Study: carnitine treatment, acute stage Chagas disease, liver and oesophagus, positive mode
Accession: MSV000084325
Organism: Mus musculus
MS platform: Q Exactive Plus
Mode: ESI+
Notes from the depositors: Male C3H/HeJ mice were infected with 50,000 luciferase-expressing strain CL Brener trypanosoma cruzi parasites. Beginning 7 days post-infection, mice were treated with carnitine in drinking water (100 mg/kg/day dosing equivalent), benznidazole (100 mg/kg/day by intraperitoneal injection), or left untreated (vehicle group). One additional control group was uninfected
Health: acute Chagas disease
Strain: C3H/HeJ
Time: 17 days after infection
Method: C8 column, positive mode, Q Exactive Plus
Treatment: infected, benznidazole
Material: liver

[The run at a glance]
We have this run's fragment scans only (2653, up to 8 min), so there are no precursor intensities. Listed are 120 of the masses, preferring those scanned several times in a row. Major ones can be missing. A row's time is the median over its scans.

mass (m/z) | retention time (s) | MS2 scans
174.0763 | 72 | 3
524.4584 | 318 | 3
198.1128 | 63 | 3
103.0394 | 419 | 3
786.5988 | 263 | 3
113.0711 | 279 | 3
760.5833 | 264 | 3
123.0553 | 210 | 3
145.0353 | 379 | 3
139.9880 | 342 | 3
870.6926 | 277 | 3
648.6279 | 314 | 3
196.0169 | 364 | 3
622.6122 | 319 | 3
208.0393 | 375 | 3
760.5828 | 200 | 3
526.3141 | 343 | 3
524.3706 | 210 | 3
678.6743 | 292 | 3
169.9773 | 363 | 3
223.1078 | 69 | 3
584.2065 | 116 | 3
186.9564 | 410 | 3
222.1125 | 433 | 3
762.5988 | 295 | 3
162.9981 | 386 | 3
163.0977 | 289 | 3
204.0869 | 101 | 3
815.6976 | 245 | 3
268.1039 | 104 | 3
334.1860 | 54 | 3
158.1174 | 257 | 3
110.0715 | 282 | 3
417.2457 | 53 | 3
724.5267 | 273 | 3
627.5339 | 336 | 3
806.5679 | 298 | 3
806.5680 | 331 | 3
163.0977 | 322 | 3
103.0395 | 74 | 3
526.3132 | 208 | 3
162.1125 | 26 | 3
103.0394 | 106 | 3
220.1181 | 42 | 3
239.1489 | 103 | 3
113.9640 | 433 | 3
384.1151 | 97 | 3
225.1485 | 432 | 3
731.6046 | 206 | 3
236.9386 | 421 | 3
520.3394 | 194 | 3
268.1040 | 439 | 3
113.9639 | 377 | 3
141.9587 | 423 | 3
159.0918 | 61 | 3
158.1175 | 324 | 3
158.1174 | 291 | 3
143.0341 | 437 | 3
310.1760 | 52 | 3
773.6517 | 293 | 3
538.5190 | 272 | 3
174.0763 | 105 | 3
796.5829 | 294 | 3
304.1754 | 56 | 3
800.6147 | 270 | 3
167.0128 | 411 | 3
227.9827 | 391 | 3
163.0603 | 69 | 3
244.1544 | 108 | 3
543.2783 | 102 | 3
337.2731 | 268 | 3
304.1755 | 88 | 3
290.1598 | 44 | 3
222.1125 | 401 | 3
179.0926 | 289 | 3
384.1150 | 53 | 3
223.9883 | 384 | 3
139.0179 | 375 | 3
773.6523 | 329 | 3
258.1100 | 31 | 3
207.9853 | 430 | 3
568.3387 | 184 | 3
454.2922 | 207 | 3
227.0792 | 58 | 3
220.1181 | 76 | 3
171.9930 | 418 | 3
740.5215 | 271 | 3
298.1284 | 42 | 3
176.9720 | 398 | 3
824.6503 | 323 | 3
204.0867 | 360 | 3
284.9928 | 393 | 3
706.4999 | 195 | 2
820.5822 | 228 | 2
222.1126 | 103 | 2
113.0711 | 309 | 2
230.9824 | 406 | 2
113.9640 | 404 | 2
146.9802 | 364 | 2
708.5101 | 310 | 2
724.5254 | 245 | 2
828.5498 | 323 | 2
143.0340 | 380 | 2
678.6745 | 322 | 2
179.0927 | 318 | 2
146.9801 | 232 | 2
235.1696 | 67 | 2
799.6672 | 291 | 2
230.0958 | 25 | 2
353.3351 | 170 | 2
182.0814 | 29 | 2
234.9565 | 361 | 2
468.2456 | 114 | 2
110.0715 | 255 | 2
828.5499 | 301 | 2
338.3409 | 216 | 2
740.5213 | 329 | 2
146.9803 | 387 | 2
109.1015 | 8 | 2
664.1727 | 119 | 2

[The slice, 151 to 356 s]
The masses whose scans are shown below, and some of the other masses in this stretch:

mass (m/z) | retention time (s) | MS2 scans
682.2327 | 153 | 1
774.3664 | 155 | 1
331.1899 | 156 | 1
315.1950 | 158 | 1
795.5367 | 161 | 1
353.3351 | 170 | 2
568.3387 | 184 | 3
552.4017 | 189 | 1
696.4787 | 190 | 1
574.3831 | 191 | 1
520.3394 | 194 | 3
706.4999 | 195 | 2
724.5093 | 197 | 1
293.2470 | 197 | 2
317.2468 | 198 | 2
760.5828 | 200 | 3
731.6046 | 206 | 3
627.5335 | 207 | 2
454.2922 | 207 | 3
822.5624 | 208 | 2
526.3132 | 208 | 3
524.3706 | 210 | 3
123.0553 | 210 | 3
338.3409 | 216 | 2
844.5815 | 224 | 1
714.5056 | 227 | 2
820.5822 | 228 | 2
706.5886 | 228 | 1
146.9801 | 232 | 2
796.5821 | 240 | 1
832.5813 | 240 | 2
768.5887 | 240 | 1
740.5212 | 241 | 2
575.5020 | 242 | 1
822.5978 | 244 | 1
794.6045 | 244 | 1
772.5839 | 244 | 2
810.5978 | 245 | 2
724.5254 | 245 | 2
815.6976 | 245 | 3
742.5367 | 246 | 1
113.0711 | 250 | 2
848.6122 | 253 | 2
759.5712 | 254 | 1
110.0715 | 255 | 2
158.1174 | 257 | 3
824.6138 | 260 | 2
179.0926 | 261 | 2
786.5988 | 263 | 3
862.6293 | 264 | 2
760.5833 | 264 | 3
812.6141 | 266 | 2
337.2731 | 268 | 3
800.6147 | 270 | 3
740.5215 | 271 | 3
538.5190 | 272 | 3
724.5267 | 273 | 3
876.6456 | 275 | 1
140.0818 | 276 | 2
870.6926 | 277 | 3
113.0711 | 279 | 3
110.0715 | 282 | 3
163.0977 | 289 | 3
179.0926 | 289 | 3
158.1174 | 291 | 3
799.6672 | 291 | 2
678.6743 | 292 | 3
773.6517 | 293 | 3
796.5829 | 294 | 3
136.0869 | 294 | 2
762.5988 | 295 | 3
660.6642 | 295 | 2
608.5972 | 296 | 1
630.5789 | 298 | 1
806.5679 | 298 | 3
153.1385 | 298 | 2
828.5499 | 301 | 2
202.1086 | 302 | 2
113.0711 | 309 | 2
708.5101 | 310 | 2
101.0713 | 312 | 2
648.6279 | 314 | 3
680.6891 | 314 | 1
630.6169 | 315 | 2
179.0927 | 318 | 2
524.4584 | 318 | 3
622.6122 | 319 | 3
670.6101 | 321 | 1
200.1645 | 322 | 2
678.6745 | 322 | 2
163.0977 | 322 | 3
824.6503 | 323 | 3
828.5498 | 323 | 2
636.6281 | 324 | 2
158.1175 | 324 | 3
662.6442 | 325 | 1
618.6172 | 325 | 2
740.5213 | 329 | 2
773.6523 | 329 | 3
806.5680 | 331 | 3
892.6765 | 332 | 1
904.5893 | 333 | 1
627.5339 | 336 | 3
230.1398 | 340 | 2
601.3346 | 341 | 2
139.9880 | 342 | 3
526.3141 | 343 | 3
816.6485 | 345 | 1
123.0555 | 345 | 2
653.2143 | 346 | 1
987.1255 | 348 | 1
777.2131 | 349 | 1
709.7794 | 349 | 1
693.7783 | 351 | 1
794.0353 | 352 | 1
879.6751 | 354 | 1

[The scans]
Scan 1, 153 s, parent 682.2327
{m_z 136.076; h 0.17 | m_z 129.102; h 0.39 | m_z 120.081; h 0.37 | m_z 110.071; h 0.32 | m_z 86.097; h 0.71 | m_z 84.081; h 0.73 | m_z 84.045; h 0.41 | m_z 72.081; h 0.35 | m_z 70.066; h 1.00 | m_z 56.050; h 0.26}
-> Small ions: 120.081 C8H10N+, 110.071 C5H8N3+, 86.097 C5H12N+, 84.081 C5H10N+, 84.045 C4H6NO+, 72.081 C4H10N+, 70.066 C4H8N+, 56.050 C3H6N+. Formula: undetermined. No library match.

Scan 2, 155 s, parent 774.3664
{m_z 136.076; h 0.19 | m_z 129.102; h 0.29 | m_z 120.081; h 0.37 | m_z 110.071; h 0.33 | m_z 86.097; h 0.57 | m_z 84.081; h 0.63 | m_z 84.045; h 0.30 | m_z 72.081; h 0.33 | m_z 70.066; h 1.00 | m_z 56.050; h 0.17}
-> Small ions: 120.081 C8H10N+, 110.071 C5H8N3+, 86.097 C5H12N+, 84.081 C5H10N+, 84.045 C4H6NO+, 72.081 C4H10N+, 70.066 C4H8N+, 56.050 C3H6N+. Formula: undetermined. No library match.

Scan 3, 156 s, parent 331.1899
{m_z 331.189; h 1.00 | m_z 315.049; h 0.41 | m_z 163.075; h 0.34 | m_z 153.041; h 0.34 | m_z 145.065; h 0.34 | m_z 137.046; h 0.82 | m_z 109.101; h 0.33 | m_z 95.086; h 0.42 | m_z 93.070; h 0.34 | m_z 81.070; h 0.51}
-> Composition C20H27O4+; not identified further. Estimated probability 0.97.
Annotated peaks: 331.189 C20H27O4+ precursor; 163.075 C10H11O2+ (loss of C10H16O2); 145.065 C10H9O+ (loss of C10H18O3); 109.101 C8H13+; 95.086 C7H11+; 93.070 C7H9+; 81.070 C6H9+

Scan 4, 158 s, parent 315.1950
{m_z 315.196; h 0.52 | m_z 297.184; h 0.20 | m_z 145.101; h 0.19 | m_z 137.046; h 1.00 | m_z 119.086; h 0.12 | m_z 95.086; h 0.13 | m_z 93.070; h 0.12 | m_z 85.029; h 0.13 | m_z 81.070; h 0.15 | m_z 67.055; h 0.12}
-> Composition C20H27O3+; not identified further. Estimated probability 0.99.
Chance of each structure for C20H28O4 [M+H-H2O]+: CC(C)(O)c1ccc2c(c1)C(O)CC1C(C)(C(=O)O)CCCC21C, p=0.10; something else, p=0.90
Annotated peaks: 315.196 C20H27O3+ precursor; 297.184 C20H25O2+ (loss of H2O); 145.101 C11H13+ (loss of C9H14O3); 119.086 C9H11+ (loss of C11H16O3); 95.086 C7H11+; 93.070 C7H9+; 85.029 C4H5O2+; 81.070 C6H9+; 67.055 C5H7+

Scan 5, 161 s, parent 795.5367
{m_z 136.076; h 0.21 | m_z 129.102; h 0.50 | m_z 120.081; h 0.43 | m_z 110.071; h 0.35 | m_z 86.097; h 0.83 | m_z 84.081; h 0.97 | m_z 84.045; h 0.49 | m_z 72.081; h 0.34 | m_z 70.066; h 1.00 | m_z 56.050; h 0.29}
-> Small ions: 120.081 C8H10N+, 110.071 C5H8N3+, 86.097 C5H12N+, 84.081 C5H10N+, 84.045 C4H6NO+, 72.081 C4H10N+, 70.066 C4H8N+, 56.050 C3H6N+. Formula: undetermined. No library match.

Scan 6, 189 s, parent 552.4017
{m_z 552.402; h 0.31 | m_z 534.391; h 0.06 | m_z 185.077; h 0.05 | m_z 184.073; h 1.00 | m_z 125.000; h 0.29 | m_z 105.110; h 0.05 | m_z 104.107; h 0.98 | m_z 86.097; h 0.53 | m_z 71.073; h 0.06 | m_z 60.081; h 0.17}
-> [M+H]+ of LPC 20:0, C28H58NO7P (rule-based lipid annotation). The spectrum gives chain length, not branching or attachment site.
Annotated peaks: 552.402 C28H59NO7P+ precursor; 534.391 C28H57NO6P+ (loss of H2O); 184.073 C5H15NO4P+; 125.000 C2H6O4P+; 104.107 C5H14NO+; 86.097 C5H12N+; 60.081 C3H10N+

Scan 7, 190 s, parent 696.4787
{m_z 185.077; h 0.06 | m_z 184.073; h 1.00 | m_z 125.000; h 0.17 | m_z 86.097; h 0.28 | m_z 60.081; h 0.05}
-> Tentatively the lipid PC 27:0;O2 (C35H70NO10P, [M+H]+). Estimated probability 0.78.
Annotated peaks: 184.073 C5H15NO4P+; 125.000 C2H6O4P+; 86.097 C5H12N+; 60.081 C3H10N+

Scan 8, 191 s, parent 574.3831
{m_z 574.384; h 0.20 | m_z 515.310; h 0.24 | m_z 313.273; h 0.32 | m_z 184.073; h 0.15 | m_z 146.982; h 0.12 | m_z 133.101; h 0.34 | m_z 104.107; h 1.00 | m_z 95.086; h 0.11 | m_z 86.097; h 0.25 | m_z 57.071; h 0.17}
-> Comes out with scan 6, and together they fit one molecule, C28H58NO7P, as [M+H]+ there and [M+Na]+ here. Likely the lipid LPC 20:0 (C28H58NO7P, [M+Na]+). Estimated probability 0.84.
Annotated peaks: 574.384 C28H58NNaO7P+ precursor; 515.310 C25H49NaO7P+ (loss of C3H9N); 313.273 C19H37O3+; 146.982 C2H5NaO4P+; 133.101 C10H13+; 104.107 C5H14NO+; 95.086 C7H11+; 86.097 C5H12N+; 57.071 C4H9+

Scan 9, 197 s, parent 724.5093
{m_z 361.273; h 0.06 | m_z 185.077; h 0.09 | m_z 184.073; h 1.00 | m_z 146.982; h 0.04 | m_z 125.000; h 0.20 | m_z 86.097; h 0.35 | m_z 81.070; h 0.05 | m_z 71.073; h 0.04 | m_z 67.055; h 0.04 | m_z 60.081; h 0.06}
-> Small ions: 86.097 C5H12N+, 60.081 C3H10N+. Formula: undetermined. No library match.

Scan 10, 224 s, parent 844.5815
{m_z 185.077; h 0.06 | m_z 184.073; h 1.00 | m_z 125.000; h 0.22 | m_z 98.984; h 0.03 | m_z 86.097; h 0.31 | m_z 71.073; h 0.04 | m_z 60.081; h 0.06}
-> Best ion formula, uncertain: C49H83NO8P+. Estimated probability 0.83. Likely class: Glycerophospholipids.
Annotated peaks: 184.073 C5H15NO4P+; 125.000 C2H6O4P+; 86.097 C5H12N+; 60.081 C3H10N+

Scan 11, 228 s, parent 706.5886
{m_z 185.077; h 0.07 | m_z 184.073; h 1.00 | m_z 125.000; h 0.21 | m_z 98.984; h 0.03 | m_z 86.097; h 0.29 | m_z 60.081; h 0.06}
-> Small ions: 86.097 C5H12N+, 60.081 C3H10N+. Formula: undetermined. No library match.

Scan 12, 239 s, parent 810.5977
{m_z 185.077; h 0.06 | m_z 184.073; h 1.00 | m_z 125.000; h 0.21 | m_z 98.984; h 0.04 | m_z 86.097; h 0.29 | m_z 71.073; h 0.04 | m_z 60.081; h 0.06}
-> Lipid: PC 38:4 (C46H84NO8P, [M+H]+). Only the total of carbons and double bonds is known.
Annotated peaks: 184.073 C5H15NO4P+; 125.000 C2H6O4P+; 86.097 C5H12N+; 60.081 C3H10N+

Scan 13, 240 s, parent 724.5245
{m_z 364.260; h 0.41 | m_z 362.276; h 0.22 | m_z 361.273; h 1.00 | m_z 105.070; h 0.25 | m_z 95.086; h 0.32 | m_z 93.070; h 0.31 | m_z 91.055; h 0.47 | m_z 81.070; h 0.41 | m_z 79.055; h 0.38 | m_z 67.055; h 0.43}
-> Composition C41H75NO7P+; not identified further. Estimated probability 1.00. Likely class: Glycerophospholipids.
Annotated peaks: 364.260 C18H39NO4P+; 361.273 C23H37O3+; 105.070 C8H9+; 95.086 C7H11+; 93.070 C7H9+; 91.055 C7H7+; 81.070 C6H9+; 79.055 C6H7+; 67.055 C5H7+

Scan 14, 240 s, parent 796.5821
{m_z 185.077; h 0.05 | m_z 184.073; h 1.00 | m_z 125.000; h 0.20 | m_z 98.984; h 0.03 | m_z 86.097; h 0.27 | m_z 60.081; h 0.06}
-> Composition C45H83NO8P+; not identified further. Estimated probability 0.94. Likely class: Glycerophospholipids.
Annotated peaks: 184.073 C5H15NO4P+; 125.000 C2H6O4P+; 86.097 C5H12N+; 60.081 C3H10N+

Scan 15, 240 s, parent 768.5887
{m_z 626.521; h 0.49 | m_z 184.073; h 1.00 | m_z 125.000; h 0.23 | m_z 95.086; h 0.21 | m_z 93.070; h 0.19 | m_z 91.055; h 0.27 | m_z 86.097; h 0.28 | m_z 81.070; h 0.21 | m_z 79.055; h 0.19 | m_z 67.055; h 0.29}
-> Lipid: PC O-36:4 (C44H82NO7P, [M+H]+). Only the total of carbons and double bonds is known.
Annotated peaks: 184.073 C5H15NO4P+; 125.000 C2H6O4P+; 95.086 C7H11+; 93.070 C7H9+; 91.055 C7H7+; 86.097 C5H12N+; 81.070 C6H9+; 79.055 C6H7+; 67.055 C5H7+

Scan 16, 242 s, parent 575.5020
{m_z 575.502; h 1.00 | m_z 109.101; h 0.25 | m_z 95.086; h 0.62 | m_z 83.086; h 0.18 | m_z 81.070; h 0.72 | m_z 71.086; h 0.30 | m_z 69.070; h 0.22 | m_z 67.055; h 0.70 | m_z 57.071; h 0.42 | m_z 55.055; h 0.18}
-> Composition C37H67O4+; not identified further. Estimated probability 1.00. Likely class: Glycerolipids.
Annotated peaks: 575.502 C37H67O4+ precursor; 109.101 C8H13+; 95.086 C7H11+; 83.086 C6H11+; 81.070 C6H9+; 71.086 C5H11+; 69.070 C5H9+; 67.055 C5H7+; 57.071 C4H9+; 55.055 C4H7+

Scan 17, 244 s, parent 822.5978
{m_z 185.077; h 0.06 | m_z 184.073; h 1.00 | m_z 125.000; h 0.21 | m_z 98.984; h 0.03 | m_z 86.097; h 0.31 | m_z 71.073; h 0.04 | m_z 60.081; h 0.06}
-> Composition C47H85NO8P+; not identified further. Estimated probability 0.99. Likely class: Glycerophospholipids.
Annotated peaks: 184.073 C5H15NO4P+; 125.000 C2H6O4P+; 86.097 C5H12N+; 60.081 C3H10N+

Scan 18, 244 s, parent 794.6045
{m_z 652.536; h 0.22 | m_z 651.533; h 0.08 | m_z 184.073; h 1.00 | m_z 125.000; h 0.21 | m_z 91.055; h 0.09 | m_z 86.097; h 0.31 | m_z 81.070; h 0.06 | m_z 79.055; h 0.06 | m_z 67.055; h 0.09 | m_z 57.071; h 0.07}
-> ether phosphatidylcholine; PC O-38:5; C46H84NO7P; [M+H]+.
Annotated peaks: 184.073 C5H15NO4P+; 125.000 C2H6O4P+; 91.055 C7H7+; 86.097 C5H12N+; 81.070 C6H9+; 79.055 C6H7+; 67.055 C5H7+; 57.071 C4H9+

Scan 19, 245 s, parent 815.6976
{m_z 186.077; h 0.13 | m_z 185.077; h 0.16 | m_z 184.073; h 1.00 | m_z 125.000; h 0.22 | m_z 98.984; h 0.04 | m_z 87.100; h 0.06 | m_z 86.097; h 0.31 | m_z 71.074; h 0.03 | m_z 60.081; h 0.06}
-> [M+H]+ of SM 42:1;O2, C47H95N2O6P (rule-based lipid annotation).
Annotated peaks: 184.073 C5H15NO4P+; 125.000 C2H6O4P+; 86.097 C5H12N+; 60.081 C3H10N+

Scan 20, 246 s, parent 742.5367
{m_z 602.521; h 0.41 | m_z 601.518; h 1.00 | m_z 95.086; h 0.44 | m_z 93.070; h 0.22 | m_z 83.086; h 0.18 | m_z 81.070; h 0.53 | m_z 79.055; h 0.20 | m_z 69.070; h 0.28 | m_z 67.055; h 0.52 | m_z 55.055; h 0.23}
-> Composition C41H77NO8P+; not identified further. Estimated probability 1.00. Likely class: Glycerophospholipids.
Annotated peaks: 601.518 C39H69O4+ (loss of C2H8NO4P); 95.086 C7H11+; 93.070 C7H9+; 83.086 C6H11+; 81.070 C6H9+; 79.055 C6H7+; 69.070 C5H9+; 67.055 C5H7+; 55.055 C4H7+

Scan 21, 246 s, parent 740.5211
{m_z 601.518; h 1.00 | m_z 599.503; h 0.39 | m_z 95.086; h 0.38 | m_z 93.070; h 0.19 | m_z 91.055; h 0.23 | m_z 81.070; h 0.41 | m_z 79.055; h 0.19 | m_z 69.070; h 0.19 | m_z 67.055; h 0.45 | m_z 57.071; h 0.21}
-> phosphatidylethanolamine; PE 36:4; C41H74NO8P; [M+H]+. Sum composition; the individual chains are not resolved.
Annotated peaks: 601.518 C39H69O4+ (loss of C2H6NO4P); 599.503 C39H67O4+ (loss of C2H8NO4P); 95.086 C7H11+; 93.070 C7H9+; 91.055 C7H7+; 81.070 C6H9+; 79.055 C6H7+; 69.070 C5H9+; 67.055 C5H7+; 57.071 C4H9+

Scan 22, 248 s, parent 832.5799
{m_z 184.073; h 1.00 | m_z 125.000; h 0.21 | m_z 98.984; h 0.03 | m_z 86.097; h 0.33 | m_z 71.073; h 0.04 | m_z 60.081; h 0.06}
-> Composition C46H84NNaO8P+; not identified further. Estimated probability 0.94. Likely class: Glycerophospholipids. This ion alone may not settle the call.
Annotated peaks: 86.097 C5H12N+; 60.081 C3H10N+

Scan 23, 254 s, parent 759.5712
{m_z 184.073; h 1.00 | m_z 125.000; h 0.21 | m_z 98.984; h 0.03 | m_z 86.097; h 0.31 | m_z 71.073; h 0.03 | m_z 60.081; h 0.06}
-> Likely the lipid PC 34:2 (C42H80NO8P, [M+H]+). The selected precursor is its M+1 isotope peak. Estimated probability 0.90.

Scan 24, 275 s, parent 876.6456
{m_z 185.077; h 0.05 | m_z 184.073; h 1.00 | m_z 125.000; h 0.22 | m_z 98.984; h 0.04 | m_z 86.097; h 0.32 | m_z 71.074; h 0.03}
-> Best ion formula, uncertain: C51H91NO8P+. Estimated probability 0.88. Likely class: Glycerophospholipids.
Annotated peaks: 184.073 C5H15NO4P+; 125.000 C2H6O4P+; 86.097 C5H12N+

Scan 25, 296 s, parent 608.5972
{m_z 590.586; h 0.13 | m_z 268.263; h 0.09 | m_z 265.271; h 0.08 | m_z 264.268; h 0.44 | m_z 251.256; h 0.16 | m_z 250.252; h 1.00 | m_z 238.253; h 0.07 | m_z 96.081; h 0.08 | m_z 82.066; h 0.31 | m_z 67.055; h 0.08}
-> Lipid: Cer 39:1;O2 (C39H77NO3, [M+H]+). Only the total of carbons and double bonds is known.
Annotated peaks: 590.586 C39H76NO2+ (loss of H2O); 268.263 C17H34NO+; 264.268 C18H34N+; 250.252 C17H32N+; 238.253 C16H32N+; 96.081 C6H10N+; 82.066 C5H8N+; 67.055 C5H7+

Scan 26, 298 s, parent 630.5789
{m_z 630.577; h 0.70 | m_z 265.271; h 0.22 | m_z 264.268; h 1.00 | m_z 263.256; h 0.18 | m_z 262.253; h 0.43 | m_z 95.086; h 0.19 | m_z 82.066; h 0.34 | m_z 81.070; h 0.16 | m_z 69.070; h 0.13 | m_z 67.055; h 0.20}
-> Comes out with scan 25, and the two masses fit one molecule, C39H77NO3, as [M+H]+ there and [M+Na]+ here. Without that clue: Small ions: 95.086 C7H11+, 82.066 C5H8N+, 81.070 C6H9+, 69.070 C5H9+, 67.055 C5H7+. Ranked ion formulas (unconfirmed): C41H76NO3+, score 0.24. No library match.

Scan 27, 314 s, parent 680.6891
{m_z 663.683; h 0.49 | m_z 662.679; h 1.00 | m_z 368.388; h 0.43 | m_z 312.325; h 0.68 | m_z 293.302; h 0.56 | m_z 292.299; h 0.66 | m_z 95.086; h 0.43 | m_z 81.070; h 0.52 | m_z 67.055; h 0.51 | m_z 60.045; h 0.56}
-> C44H90NO3+; most likely C44H89NO3 as [M+H]+. No structure assigned. Estimated probability 0.98. Likely class: Sphingolipids.
Annotated peaks: 662.679 C44H88NO2+ (loss of H2O); 368.388 C24H50NO+; 292.299 C20H38N+; 95.086 C7H11+; 81.070 C6H9+; 67.055 C5H7+; 60.045 C2H6NO+

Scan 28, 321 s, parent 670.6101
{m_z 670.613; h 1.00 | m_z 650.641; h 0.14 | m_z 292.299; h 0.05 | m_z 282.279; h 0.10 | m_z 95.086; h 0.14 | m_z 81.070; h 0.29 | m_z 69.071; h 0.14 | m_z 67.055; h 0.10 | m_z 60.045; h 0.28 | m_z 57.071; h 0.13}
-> Lipid Cer 42:2;O2 (C42H81NO3, [M+Na]+); chains and positions are not fixed. This ion alone may not settle the call. Estimated probability 0.92.
Annotated peaks: 670.613 C42H81NNaO3+ precursor; 282.279 C18H36NO+; 95.086 C7H11+; 81.070 C6H9+; 69.071 C5H9+; 67.055 C5H7+; 60.045 C2H6NO+; 57.071 C4H9+

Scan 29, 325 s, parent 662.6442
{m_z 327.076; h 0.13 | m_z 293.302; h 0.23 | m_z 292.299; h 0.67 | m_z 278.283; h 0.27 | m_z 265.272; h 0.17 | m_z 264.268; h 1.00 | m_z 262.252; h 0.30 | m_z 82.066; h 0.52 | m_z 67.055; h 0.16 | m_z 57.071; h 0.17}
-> [M+H]+ of Cer 43:2;O2, C43H83NO3 (rule-based lipid annotation). Sum composition; the individual chains are not resolved.
Annotated peaks: 292.299 C20H38N+; 278.283 C19H36N+; 264.268 C18H34N+; 262.252 C18H32N+; 82.066 C5H8N+; 67.055 C5H7+; 57.071 C4H9+

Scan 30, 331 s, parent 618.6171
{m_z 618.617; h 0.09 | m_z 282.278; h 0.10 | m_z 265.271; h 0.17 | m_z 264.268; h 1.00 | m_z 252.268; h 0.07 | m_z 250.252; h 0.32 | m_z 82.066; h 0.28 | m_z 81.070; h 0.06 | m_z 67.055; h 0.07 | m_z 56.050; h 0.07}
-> ceramide; Cer 41:1;O2; C41H81NO3; [M+H-H2O]+.
Annotated peaks: 618.617 C41H80NO2+ precursor; 282.278 C18H36NO+; 264.268 C18H34N+; 252.268 C17H34N+; 250.252 C17H32N+; 82.066 C5H8N+; 81.070 C6H9+; 67.055 C5H7+; 56.050 C3H6N+

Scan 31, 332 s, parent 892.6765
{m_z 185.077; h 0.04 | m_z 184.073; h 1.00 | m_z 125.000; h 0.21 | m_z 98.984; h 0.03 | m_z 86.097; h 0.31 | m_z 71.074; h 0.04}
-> Best ion formula, uncertain: C50H96NNaO8P+. Estimated probability 0.66.
Annotated peaks: 86.097 C5H12N+

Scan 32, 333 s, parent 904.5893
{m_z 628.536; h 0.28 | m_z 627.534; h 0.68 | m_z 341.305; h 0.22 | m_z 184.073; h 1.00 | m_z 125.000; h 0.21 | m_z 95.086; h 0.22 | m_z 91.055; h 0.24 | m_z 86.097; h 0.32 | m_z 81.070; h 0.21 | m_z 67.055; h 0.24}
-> Best ion formula, uncertain: C47H87NO13P+. Estimated probability 0.72.
Annotated peaks: 627.534 C41H71O4+; 341.305 C21H41O3+; 184.073 C5H15NO4P+; 125.000 C2H6O4P+; 95.086 C7H11+; 91.055 C7H7+; 86.097 C5H12N+; 81.070 C6H9+; 67.055 C5H7+

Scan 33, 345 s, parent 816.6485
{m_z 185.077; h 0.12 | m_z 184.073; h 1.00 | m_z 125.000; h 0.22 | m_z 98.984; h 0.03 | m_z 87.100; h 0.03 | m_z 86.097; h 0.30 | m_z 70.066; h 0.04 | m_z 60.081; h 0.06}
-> PC 38:1, C46H90NO8P, [M+H]+; phosphatidylcholine by its class-specific fragments. Only the total of carbons and double bonds is known.
Annotated peaks: 184.073 C5H15NO4P+; 125.000 C2H6O4P+; 86.097 C5H12N+; 60.081 C3H10N+

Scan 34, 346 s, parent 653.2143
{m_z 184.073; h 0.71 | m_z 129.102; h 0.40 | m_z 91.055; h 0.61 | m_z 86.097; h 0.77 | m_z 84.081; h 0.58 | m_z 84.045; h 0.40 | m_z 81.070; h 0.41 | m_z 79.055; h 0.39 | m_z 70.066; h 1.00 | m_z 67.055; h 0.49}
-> Small ions: 91.055 C7H7+, 86.097 C5H12N+, 84.081 C5H10N+, 84.045 C4H6NO+, 81.070 C6H9+, 79.055 C6H7+, 70.066 C4H8N+, 67.055 C5H7+. Ranked ion formulas (unconfirmed): C24H37N4O17+, score 0.27. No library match.

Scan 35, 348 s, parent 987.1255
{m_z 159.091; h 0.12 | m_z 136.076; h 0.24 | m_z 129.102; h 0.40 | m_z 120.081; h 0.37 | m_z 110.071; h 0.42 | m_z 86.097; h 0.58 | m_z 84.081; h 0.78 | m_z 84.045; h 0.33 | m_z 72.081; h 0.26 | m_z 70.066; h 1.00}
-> Small ions: 159.091 C10H11N2+, 120.081 C8H10N+, 110.071 C5H8N3+, 86.097 C5H12N+, 84.081 C5H10N+, 84.045 C4H6NO+, 72.081 C4H10N+, 70.066 C4H8N+. Formula: undetermined. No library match.

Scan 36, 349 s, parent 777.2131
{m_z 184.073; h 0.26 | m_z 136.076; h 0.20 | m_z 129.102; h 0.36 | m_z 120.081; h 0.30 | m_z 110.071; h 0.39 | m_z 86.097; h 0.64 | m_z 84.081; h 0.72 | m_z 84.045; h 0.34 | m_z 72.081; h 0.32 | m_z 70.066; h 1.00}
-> Small ions: 120.081 C8H10N+, 110.071 C5H8N3+, 86.097 C5H12N+, 84.081 C5H10N+, 84.045 C4H6NO+, 72.081 C4H10N+, 70.066 C4H8N+. Formula: undetermined. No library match.

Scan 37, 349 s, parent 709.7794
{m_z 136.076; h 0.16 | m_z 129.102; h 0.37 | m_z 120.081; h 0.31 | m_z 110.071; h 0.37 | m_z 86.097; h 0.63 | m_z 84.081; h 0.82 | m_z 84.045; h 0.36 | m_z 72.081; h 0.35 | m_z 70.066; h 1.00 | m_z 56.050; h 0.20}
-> Small ions: 120.081 C8H10N+, 110.071 C5H8N3+, 86.097 C5H12N+, 84.081 C5H10N+, 84.045 C4H6NO+, 72.081 C4H10N+, 70.066 C4H8N+, 56.050 C3H6N+. Formula: undetermined. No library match.

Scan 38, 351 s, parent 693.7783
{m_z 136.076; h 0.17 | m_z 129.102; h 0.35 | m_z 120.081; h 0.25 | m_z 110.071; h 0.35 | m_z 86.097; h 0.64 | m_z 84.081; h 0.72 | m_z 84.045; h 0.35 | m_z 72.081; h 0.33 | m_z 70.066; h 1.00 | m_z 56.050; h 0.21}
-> Small ions: 120.081 C8H10N+, 110.071 C5H8N3+, 86.097 C5H12N+, 84.081 C5H10N+, 84.045 C4H6NO+, 72.081 C4H10N+, 70.066 C4H8N+, 56.050 C3H6N+. Formula: undetermined. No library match.

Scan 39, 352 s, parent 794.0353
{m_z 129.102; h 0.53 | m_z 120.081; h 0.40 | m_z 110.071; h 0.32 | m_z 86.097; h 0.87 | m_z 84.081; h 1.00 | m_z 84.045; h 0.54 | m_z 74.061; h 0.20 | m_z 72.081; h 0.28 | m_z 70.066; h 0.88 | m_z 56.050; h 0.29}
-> Small ions: 120.081 C8H10N+, 110.071 C5H8N3+, 86.097 C5H12N+, 84.081 C5H10N+, 84.045 C4H6NO+, 74.061 C3H8NO+, 72.081 C4H10N+, 70.066 C4H8N+, 56.050 C3H6N+. Formula: undetermined. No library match.

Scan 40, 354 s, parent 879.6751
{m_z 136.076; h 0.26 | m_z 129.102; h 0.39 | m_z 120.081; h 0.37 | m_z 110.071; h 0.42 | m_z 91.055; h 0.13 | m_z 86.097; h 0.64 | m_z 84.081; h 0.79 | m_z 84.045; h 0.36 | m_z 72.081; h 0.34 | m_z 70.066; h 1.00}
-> Small ions: 120.081 C8H10N+, 110.071 C5H8N3+, 91.055 C7H7+, 86.097 C5H12N+, 84.081 C5H10N+, 84.045 C4H6NO+, 72.081 C4H10N+, 70.066 C4H8N+. Formula: undetermined. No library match.

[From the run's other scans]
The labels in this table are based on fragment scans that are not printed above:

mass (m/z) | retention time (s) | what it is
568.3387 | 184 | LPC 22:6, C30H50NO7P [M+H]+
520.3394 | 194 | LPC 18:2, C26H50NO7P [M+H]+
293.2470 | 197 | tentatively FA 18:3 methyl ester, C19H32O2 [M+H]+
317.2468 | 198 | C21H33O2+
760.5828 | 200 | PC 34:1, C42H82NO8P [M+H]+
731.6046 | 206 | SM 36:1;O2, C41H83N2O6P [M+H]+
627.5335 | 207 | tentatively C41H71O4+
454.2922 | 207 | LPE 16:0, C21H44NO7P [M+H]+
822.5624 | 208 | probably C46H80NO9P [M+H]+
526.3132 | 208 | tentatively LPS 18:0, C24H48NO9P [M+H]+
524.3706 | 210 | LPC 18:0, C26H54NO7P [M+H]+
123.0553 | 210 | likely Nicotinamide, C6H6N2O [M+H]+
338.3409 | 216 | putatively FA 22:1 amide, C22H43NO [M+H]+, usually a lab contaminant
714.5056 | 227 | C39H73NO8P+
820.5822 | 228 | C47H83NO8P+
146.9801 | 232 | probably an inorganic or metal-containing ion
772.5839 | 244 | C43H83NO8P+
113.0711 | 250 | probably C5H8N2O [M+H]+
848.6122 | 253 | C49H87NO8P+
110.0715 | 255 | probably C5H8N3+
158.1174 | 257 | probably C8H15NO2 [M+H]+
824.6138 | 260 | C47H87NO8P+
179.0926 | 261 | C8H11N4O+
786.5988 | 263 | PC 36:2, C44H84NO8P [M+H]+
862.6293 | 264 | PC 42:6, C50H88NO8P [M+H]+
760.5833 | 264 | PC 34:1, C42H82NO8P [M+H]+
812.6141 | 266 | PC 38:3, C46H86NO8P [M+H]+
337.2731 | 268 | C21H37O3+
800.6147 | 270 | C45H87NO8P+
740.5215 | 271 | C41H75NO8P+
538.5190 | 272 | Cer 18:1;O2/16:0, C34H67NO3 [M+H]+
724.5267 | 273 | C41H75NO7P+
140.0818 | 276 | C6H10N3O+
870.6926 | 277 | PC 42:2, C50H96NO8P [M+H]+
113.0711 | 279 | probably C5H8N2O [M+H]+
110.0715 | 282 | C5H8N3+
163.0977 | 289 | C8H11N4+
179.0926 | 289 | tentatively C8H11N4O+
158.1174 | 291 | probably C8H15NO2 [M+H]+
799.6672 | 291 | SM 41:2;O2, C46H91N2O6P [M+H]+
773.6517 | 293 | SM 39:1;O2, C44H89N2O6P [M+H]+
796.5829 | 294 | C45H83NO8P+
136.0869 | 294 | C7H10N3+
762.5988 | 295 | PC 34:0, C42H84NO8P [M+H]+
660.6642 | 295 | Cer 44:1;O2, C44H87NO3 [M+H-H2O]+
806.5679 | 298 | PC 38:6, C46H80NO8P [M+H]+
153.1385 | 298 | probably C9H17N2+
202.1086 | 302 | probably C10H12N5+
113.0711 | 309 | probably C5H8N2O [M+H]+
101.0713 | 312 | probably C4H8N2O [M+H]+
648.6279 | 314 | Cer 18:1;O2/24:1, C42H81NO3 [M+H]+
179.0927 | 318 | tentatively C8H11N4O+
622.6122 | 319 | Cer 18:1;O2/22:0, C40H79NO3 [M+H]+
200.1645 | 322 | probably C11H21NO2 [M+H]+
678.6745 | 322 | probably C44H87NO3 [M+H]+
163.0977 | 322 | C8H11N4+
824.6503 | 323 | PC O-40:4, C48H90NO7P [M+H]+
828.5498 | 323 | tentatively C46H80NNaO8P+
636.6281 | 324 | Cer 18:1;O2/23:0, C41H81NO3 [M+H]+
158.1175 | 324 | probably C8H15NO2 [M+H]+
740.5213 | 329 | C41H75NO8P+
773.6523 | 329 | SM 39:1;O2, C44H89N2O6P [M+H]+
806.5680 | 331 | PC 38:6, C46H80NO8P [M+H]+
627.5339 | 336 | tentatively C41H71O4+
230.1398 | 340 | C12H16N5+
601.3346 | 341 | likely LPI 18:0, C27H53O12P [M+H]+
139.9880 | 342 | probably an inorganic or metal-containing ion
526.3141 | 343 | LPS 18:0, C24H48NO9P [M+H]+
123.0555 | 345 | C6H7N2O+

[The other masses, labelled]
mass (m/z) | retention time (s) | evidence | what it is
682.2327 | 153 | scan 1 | unassigned
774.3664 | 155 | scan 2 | unassigned
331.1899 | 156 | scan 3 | C20H27O4+
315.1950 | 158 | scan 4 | C20H27O3+
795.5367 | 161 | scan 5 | unassigned
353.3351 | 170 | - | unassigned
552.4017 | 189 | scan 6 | LPC 20:0, C28H58NO7P [M+H]+
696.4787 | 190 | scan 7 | tentatively PC 27:0;O2, C35H70NO10P [M+H]+
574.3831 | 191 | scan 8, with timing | probably [M+Na]+ of the molecule that gives 552.4017 (LPC 20:0)
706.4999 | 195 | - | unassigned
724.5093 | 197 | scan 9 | unassigned
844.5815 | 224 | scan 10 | tentatively C49H83NO8P+
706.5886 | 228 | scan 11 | unassigned
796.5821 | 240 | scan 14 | C45H83NO8P+
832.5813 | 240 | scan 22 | probably C46H84NNaO8P+
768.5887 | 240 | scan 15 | PC O-36:4, C44H82NO7P [M+H]+
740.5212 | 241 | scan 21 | PE 36:4, C41H74NO8P [M+H]+
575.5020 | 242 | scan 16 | C37H67O4+
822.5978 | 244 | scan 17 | C47H85NO8P+
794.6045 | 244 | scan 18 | PC O-38:5, C46H84NO7P [M+H]+
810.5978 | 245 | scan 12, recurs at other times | PC 38:4, C46H84NO8P [M+H]+ (perhaps background, or a peak's tail)
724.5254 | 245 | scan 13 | C41H75NO7P+
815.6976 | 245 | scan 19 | SM 42:1;O2, C47H95N2O6P [M+H]+
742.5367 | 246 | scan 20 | C41H77NO8P+
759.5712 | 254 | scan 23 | perhaps an isotope peak of C42H81NO8P+
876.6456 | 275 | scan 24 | tentatively C51H91NO8P+
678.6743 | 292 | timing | probably [M+H]+ of the molecule that gives 660.6642 (Cer 44:1;O2)
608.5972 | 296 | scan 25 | Cer 39:1;O2, C39H77NO3 [M+H]+
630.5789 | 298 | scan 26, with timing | probably [M+Na]+ of the molecule that gives 608.5972 (Cer 39:1;O2)
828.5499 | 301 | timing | probably [M+Na]+ of the molecule that gives 806.5679 (PC 38:6)
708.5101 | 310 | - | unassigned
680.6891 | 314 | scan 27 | probably C44H89NO3 [M+H]+
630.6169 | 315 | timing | probably [M+H-H2O]+ of the molecule that gives 648.6279 (Cer 18:1;O2/24:1)
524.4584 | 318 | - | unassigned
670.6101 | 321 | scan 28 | likely Cer 42:2;O2, C42H81NO3 [M+Na]+
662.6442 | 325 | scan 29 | Cer 43:2;O2, C43H83NO3 [M+H]+
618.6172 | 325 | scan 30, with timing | probably [M+H-H2O]+ of the molecule that gives 636.6281 (Cer 18:1;O2/23:0)
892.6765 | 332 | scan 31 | tentatively C50H96NNaO8P+
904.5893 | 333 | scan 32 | tentatively C47H87NO13P+
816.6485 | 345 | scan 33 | PC 38:1, C46H90NO8P [M+H]+
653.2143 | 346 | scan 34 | unassigned
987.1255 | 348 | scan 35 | unassigned
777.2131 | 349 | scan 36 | unassigned
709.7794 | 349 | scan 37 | unassigned
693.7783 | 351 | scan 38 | unassigned
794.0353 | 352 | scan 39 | unassigned
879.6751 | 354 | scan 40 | unassigned

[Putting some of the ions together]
- At 189 s, 2 masses probably come from one molecule, LPC 20:0 (C28H58NO7P): 552.4017 [M+H]+ and 574.3831 [M+Na]+.
- At 295 s, 2 masses probably come from one molecule, Cer 44:1;O2 (C44H87NO3): 660.6642 [M+H-H2O]+ and 678.6743 [M+H]+.
- At 296 s, 2 masses probably come from one molecule, Cer 39:1;O2 (C39H77NO3): 608.5972 [M+H]+ and 630.5789 [M+Na]+.
- At 298 s, 2 masses probably come from one molecule, PC 38:6 (C46H80NO8P): 806.5679 [M+H]+ and 828.5499 [M+Na]+.
- At 314 s, 2 masses probably come from one molecule, Cer 18:1;O2/24:1 (C42H81NO3): 648.6279 [M+H]+ and 630.6169 [M+H-H2O]+.
- At 324 s, 2 masses probably come from one molecule, Cer 18:1;O2/23:0 (C41H81NO3): 636.6281 [M+H]+ and 618.6172 [M+H-H2O]+.